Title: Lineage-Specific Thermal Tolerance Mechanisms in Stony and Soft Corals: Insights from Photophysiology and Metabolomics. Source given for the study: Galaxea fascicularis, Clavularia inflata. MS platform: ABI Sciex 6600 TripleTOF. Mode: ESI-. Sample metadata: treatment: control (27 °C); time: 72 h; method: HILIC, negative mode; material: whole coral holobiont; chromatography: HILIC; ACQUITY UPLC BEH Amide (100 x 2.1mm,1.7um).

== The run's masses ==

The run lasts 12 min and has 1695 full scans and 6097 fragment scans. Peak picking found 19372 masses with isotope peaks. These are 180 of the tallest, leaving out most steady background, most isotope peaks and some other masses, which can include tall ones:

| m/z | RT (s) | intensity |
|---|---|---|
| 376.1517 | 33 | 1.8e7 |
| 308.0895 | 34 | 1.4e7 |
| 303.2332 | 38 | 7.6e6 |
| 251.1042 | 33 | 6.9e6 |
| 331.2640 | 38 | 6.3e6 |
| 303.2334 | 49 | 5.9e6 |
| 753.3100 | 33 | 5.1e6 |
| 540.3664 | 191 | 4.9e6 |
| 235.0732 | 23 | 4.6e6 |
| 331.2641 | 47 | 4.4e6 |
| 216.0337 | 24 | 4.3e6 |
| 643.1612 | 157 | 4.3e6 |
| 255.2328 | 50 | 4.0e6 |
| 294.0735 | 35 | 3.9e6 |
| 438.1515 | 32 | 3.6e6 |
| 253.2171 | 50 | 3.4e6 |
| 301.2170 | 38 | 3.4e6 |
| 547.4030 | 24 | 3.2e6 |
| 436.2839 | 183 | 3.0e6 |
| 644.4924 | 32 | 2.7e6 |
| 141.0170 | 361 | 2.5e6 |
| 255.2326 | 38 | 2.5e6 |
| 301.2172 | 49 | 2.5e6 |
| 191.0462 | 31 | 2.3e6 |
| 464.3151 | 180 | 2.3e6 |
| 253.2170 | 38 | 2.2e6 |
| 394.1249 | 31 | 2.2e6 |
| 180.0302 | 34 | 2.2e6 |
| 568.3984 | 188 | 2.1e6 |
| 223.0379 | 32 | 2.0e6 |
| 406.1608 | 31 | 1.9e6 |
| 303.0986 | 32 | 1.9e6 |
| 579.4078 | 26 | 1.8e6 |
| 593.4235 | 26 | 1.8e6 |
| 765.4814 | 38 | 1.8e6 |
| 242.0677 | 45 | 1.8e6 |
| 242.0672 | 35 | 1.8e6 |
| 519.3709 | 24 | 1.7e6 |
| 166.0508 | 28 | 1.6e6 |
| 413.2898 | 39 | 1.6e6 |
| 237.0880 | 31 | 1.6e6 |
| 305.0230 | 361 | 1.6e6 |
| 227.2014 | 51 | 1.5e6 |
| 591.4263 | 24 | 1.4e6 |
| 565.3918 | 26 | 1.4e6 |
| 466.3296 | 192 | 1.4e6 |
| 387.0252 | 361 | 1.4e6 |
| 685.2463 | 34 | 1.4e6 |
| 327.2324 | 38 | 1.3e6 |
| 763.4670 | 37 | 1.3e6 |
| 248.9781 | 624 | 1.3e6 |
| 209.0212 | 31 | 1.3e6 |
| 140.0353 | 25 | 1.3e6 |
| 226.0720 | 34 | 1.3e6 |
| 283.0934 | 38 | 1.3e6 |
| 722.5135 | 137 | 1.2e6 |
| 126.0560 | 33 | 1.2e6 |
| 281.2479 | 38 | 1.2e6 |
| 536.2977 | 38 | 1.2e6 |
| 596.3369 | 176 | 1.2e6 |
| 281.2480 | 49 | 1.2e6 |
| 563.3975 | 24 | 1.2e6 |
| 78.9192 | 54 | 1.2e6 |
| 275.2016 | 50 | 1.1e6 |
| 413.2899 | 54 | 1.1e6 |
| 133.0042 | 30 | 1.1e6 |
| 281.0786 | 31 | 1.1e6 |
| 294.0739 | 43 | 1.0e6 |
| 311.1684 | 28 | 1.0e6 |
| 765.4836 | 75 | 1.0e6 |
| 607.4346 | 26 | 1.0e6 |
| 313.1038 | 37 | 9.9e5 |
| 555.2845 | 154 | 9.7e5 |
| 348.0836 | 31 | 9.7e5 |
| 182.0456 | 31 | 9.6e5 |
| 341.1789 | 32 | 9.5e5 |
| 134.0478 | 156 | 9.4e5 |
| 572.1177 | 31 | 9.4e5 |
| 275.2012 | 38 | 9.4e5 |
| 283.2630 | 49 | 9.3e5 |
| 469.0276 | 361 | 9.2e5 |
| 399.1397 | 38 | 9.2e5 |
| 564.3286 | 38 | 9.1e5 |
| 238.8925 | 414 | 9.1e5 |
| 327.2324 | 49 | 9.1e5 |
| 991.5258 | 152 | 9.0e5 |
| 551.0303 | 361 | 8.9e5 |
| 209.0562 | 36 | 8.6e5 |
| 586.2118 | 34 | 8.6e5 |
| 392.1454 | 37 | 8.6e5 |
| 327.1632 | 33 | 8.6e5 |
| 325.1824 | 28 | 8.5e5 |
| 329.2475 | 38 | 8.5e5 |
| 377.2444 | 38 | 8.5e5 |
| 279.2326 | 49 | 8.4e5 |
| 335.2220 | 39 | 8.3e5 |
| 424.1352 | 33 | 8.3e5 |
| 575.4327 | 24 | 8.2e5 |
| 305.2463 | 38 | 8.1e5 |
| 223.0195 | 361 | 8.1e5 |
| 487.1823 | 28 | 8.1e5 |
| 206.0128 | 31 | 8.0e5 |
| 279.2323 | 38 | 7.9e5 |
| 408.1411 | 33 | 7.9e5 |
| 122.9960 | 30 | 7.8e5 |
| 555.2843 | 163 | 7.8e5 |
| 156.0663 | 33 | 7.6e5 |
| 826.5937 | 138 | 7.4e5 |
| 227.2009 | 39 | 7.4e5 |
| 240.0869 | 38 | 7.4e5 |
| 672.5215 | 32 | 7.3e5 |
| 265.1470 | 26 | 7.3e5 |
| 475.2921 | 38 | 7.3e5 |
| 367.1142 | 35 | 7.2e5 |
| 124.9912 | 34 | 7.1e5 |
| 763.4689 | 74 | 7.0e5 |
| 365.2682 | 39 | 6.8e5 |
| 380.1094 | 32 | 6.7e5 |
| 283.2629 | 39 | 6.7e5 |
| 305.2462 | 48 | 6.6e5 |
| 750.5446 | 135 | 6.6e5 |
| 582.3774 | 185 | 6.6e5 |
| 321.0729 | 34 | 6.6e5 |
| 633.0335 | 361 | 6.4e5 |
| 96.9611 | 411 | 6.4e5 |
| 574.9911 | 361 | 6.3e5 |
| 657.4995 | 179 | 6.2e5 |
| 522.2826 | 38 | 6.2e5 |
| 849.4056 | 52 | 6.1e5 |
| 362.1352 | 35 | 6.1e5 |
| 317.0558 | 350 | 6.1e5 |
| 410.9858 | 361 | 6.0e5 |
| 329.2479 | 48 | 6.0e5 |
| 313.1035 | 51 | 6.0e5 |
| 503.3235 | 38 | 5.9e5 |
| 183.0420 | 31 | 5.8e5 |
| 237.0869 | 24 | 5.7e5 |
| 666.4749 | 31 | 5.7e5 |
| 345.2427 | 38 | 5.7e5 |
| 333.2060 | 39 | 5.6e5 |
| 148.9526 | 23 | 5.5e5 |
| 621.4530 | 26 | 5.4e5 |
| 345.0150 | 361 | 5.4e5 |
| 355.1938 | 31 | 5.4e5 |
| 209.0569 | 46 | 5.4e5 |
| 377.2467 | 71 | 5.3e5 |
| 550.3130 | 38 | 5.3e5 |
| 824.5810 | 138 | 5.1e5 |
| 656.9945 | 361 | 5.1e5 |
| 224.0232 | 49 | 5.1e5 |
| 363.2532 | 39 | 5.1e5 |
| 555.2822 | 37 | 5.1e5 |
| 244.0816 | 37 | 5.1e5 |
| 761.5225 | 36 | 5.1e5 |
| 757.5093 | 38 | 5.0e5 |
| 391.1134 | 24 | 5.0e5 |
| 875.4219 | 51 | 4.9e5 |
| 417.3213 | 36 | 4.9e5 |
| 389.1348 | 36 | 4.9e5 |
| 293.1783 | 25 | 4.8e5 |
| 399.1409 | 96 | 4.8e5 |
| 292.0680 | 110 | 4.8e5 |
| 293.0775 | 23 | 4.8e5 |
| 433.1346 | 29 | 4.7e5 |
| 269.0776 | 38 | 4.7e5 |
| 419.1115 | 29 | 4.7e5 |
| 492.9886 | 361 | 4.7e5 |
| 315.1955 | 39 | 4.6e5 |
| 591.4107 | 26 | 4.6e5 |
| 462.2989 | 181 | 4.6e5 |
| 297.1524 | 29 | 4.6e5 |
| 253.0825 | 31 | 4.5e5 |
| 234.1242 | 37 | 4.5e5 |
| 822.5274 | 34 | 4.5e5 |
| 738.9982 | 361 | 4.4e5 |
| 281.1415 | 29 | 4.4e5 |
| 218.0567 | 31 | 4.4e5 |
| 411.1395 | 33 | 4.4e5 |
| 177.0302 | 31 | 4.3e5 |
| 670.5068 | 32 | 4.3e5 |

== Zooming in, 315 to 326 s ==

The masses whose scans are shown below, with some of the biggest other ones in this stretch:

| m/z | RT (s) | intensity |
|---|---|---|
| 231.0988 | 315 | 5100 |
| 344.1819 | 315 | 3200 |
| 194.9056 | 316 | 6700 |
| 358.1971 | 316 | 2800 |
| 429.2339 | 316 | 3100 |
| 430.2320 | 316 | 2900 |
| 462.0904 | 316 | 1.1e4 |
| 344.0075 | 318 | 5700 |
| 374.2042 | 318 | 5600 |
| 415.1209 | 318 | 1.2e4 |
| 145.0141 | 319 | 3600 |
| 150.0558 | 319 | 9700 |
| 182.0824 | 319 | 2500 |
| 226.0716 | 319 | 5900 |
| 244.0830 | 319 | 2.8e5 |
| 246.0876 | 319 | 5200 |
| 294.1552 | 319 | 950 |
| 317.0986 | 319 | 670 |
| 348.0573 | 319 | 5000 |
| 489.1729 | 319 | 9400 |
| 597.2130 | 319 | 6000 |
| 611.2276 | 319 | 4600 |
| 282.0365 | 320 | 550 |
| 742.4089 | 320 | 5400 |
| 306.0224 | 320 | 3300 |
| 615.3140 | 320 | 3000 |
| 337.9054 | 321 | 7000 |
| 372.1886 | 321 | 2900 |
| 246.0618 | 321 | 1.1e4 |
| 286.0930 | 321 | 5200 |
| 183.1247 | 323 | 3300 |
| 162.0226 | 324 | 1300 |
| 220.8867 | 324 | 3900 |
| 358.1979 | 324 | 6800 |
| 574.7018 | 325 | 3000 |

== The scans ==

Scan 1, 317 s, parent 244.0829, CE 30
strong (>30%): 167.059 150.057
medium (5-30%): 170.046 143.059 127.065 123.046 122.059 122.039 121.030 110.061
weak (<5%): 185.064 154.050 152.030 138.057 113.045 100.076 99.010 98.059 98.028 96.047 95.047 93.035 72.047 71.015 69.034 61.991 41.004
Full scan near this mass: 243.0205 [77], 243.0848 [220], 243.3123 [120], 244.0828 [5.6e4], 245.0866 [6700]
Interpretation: C10H14NO6-; most likely C10H15NO6 as [M-H]-. No structure assigned.
Structure candidates for C10H15NO6 [M-H]-, most likely first: 0.07 COC1CC2C(=O)NC(CO)(C(=O)O)C2(C)O1; 0.06 Mycosporine glycine, COC1=C(NCC(=O)O)CC(O)(CO)CC1=O; 0.87 not listed
Assigned peaks: 71.015 C3H3O2-; 72.047 C3H6NO-; 99.010 C4H3O3-; 110.061 C6H8NO-; 121.030 C7H5O2-; 123.046 C7H7O2-; 150.057 C8H8NO2-; 154.050 C7H8NO3-; 170.046 C7H8NO4-

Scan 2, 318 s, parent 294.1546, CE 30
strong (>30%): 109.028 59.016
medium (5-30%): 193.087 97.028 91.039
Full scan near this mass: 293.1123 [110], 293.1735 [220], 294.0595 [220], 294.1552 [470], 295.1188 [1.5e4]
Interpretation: Tentative composition C12H24NO7-. This ion alone may not settle the call.
Assigned peaks: 91.039 C3H7O3-; 97.028 C5H5O2-; 109.028 C6H5O2-; 193.087 C11H13O3-

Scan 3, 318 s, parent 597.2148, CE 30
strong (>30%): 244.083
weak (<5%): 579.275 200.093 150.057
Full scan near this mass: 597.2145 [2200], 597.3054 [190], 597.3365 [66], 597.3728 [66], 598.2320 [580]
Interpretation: Tentative formulas, best first: C23H37N2O16- 0.16.

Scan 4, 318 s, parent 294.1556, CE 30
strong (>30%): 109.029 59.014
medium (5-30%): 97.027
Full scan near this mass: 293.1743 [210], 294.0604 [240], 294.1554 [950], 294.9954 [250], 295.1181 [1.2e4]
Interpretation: Tentative composition C12H24NO7-. This ion alone may not settle the call.
Assigned peaks: 59.014 C2H3O2-; 109.029 C6H5O2-

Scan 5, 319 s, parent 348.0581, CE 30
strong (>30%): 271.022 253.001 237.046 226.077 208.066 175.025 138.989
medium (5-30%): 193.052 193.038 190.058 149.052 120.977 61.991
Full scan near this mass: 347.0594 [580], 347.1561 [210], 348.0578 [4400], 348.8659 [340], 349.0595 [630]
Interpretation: Tentative formulas, best first: C11H15N3O8P- 0.22.

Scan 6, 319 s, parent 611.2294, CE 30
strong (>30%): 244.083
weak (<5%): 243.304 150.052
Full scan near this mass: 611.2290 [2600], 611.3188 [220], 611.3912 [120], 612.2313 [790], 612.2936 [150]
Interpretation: Tentative formulas, best first: C24H39N2O16- 0.22.

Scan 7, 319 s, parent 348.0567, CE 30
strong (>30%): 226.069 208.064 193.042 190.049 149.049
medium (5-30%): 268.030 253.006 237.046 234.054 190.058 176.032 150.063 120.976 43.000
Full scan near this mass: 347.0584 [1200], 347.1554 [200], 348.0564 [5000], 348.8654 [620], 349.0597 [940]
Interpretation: Tentative formulas, best first: C15H15N3O3PS- 0.15.

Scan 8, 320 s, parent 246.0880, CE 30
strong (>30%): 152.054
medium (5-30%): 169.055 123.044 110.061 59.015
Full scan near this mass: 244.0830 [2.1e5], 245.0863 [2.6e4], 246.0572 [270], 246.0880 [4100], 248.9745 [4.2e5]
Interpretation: Tentative composition C10H14NO6-. The selected precursor is its M+2 isotope peak.

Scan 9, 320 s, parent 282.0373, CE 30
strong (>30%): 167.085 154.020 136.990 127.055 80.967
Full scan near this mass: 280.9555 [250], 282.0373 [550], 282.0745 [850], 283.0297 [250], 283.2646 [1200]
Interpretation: Tentative composition C9H13ClNO7-. This ion alone may not settle the call. The spectrum may be mixed.

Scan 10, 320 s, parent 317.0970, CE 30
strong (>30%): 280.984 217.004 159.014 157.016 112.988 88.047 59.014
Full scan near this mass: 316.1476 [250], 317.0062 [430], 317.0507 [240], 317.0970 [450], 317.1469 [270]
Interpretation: Tentative composition C15H18NaO6-. This ion alone may not settle the call. Some main peaks are unassigned, so the spectrum may be mixed. The spectrum may be mixed.

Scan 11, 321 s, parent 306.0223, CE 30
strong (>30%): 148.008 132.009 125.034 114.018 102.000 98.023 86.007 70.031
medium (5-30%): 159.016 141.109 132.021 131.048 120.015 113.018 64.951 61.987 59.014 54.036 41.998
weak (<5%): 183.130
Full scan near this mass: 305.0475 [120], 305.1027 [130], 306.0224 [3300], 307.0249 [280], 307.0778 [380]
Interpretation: Tentative composition C9H12N3O5S2-.
Assigned peaks: 41.998 CNO-; 54.036 C3H4N-; 59.014 C2H3O2-; 64.951 HS2-; 70.031 C3H4NO-; 86.007 C3H4NS-; 98.023 C4H4NO2-; 113.018 C4H5N2S-; 114.018 C4H4NO3-; 125.034 C5H5N2O2-; 131.048 C4H7N2O3-; 148.008 C4H6NO3S-

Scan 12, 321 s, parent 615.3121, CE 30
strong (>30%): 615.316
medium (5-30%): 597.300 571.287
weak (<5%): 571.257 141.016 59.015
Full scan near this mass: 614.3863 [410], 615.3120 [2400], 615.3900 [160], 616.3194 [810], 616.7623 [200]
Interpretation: Precursor loses H2O to 597.300. Low-mass fragments fit 59.015 C2H3O2-. Tentative formulas, best first: C29H47N2O12- 0.43.

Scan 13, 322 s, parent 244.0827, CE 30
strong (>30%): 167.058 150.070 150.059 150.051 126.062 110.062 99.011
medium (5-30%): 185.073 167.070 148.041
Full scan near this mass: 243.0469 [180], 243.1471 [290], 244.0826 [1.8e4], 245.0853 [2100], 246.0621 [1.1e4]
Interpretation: Ion formula C10H14NO6-; adduct and structure open. This scan alone may not settle the call. Some main peaks are unassigned, so the spectrum may be mixed.

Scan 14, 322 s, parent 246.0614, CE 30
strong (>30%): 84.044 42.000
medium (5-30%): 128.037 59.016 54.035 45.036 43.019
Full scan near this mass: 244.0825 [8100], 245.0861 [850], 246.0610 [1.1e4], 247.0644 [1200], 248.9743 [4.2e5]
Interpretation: Tentative composition C9H12NO7-. This scan alone may not settle the call.
Structure candidates for C9H13NO7 [M-H]-, most likely first: 0.24 N(2)-Succinylglutamate, O=C(O)CCC(=O)NC(CCC(=O)O)C(=O)O; 0.03 3-amino-4-oxohexane-1,3,5-tricarboxylic acid, CC(C(=O)O)C(=O)C(N)(CCC(=O)O)C(=O)O; 0.73 not listed
Assigned peaks: 42.000 CNO-; 43.019 C2H3O-; 45.036 C2H5O-; 54.035 C3H4N-; 84.044 C4H6NO-

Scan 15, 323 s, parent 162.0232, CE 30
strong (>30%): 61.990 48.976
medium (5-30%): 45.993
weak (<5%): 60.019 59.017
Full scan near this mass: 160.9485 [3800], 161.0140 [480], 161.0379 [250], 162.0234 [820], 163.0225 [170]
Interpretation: Tentative composition C5H8NO3S-.
Assigned peaks: 48.976 HOS-

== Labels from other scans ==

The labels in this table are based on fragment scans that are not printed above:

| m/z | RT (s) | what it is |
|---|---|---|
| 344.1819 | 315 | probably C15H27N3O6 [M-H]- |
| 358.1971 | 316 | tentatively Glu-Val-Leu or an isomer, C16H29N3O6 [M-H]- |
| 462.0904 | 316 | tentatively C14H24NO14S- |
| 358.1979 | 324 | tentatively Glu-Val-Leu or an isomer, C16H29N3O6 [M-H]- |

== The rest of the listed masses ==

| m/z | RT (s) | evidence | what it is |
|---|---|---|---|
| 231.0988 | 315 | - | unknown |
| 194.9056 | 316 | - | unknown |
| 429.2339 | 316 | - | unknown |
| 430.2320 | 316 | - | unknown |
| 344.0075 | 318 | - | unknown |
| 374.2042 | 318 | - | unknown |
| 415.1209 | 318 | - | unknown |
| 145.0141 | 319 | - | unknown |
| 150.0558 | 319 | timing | probably an in-source fragment of the molecule that gives 244.0830 (C10H15NO6) |
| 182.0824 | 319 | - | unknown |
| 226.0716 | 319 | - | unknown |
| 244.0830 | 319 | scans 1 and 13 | probably C10H15NO6 [M-H]- |
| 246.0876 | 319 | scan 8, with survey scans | probably an isotope peak of 244.0830 |
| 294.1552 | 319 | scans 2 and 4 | tentatively C12H24NO7- |
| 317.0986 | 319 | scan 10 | tentatively C15H18NaO6- (the spectrum may be mixed) |
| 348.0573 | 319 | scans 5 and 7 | unknown |
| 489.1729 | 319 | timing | probably [2M-H]- of the molecule that gives 244.0830 (C10H15NO6) |
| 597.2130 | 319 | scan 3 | unknown |
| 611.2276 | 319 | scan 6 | unknown |
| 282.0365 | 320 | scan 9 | tentatively C9H13ClNO7- (the spectrum may be mixed) |
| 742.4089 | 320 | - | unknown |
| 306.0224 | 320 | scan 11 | tentatively C9H12N3O5S2- |
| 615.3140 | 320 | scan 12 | unknown |
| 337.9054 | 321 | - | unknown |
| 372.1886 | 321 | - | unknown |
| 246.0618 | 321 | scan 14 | tentatively C9H12NO7- |
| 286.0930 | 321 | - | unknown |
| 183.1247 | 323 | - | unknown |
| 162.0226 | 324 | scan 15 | tentatively C5H8NO3S- |
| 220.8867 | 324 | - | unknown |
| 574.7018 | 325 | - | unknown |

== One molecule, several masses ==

- At 319 s, 3 masses probably come from one molecule, C10H15NO6: 244.0830 [M-H]-, 489.1729 [2M-H]- and 150.0558 fragment.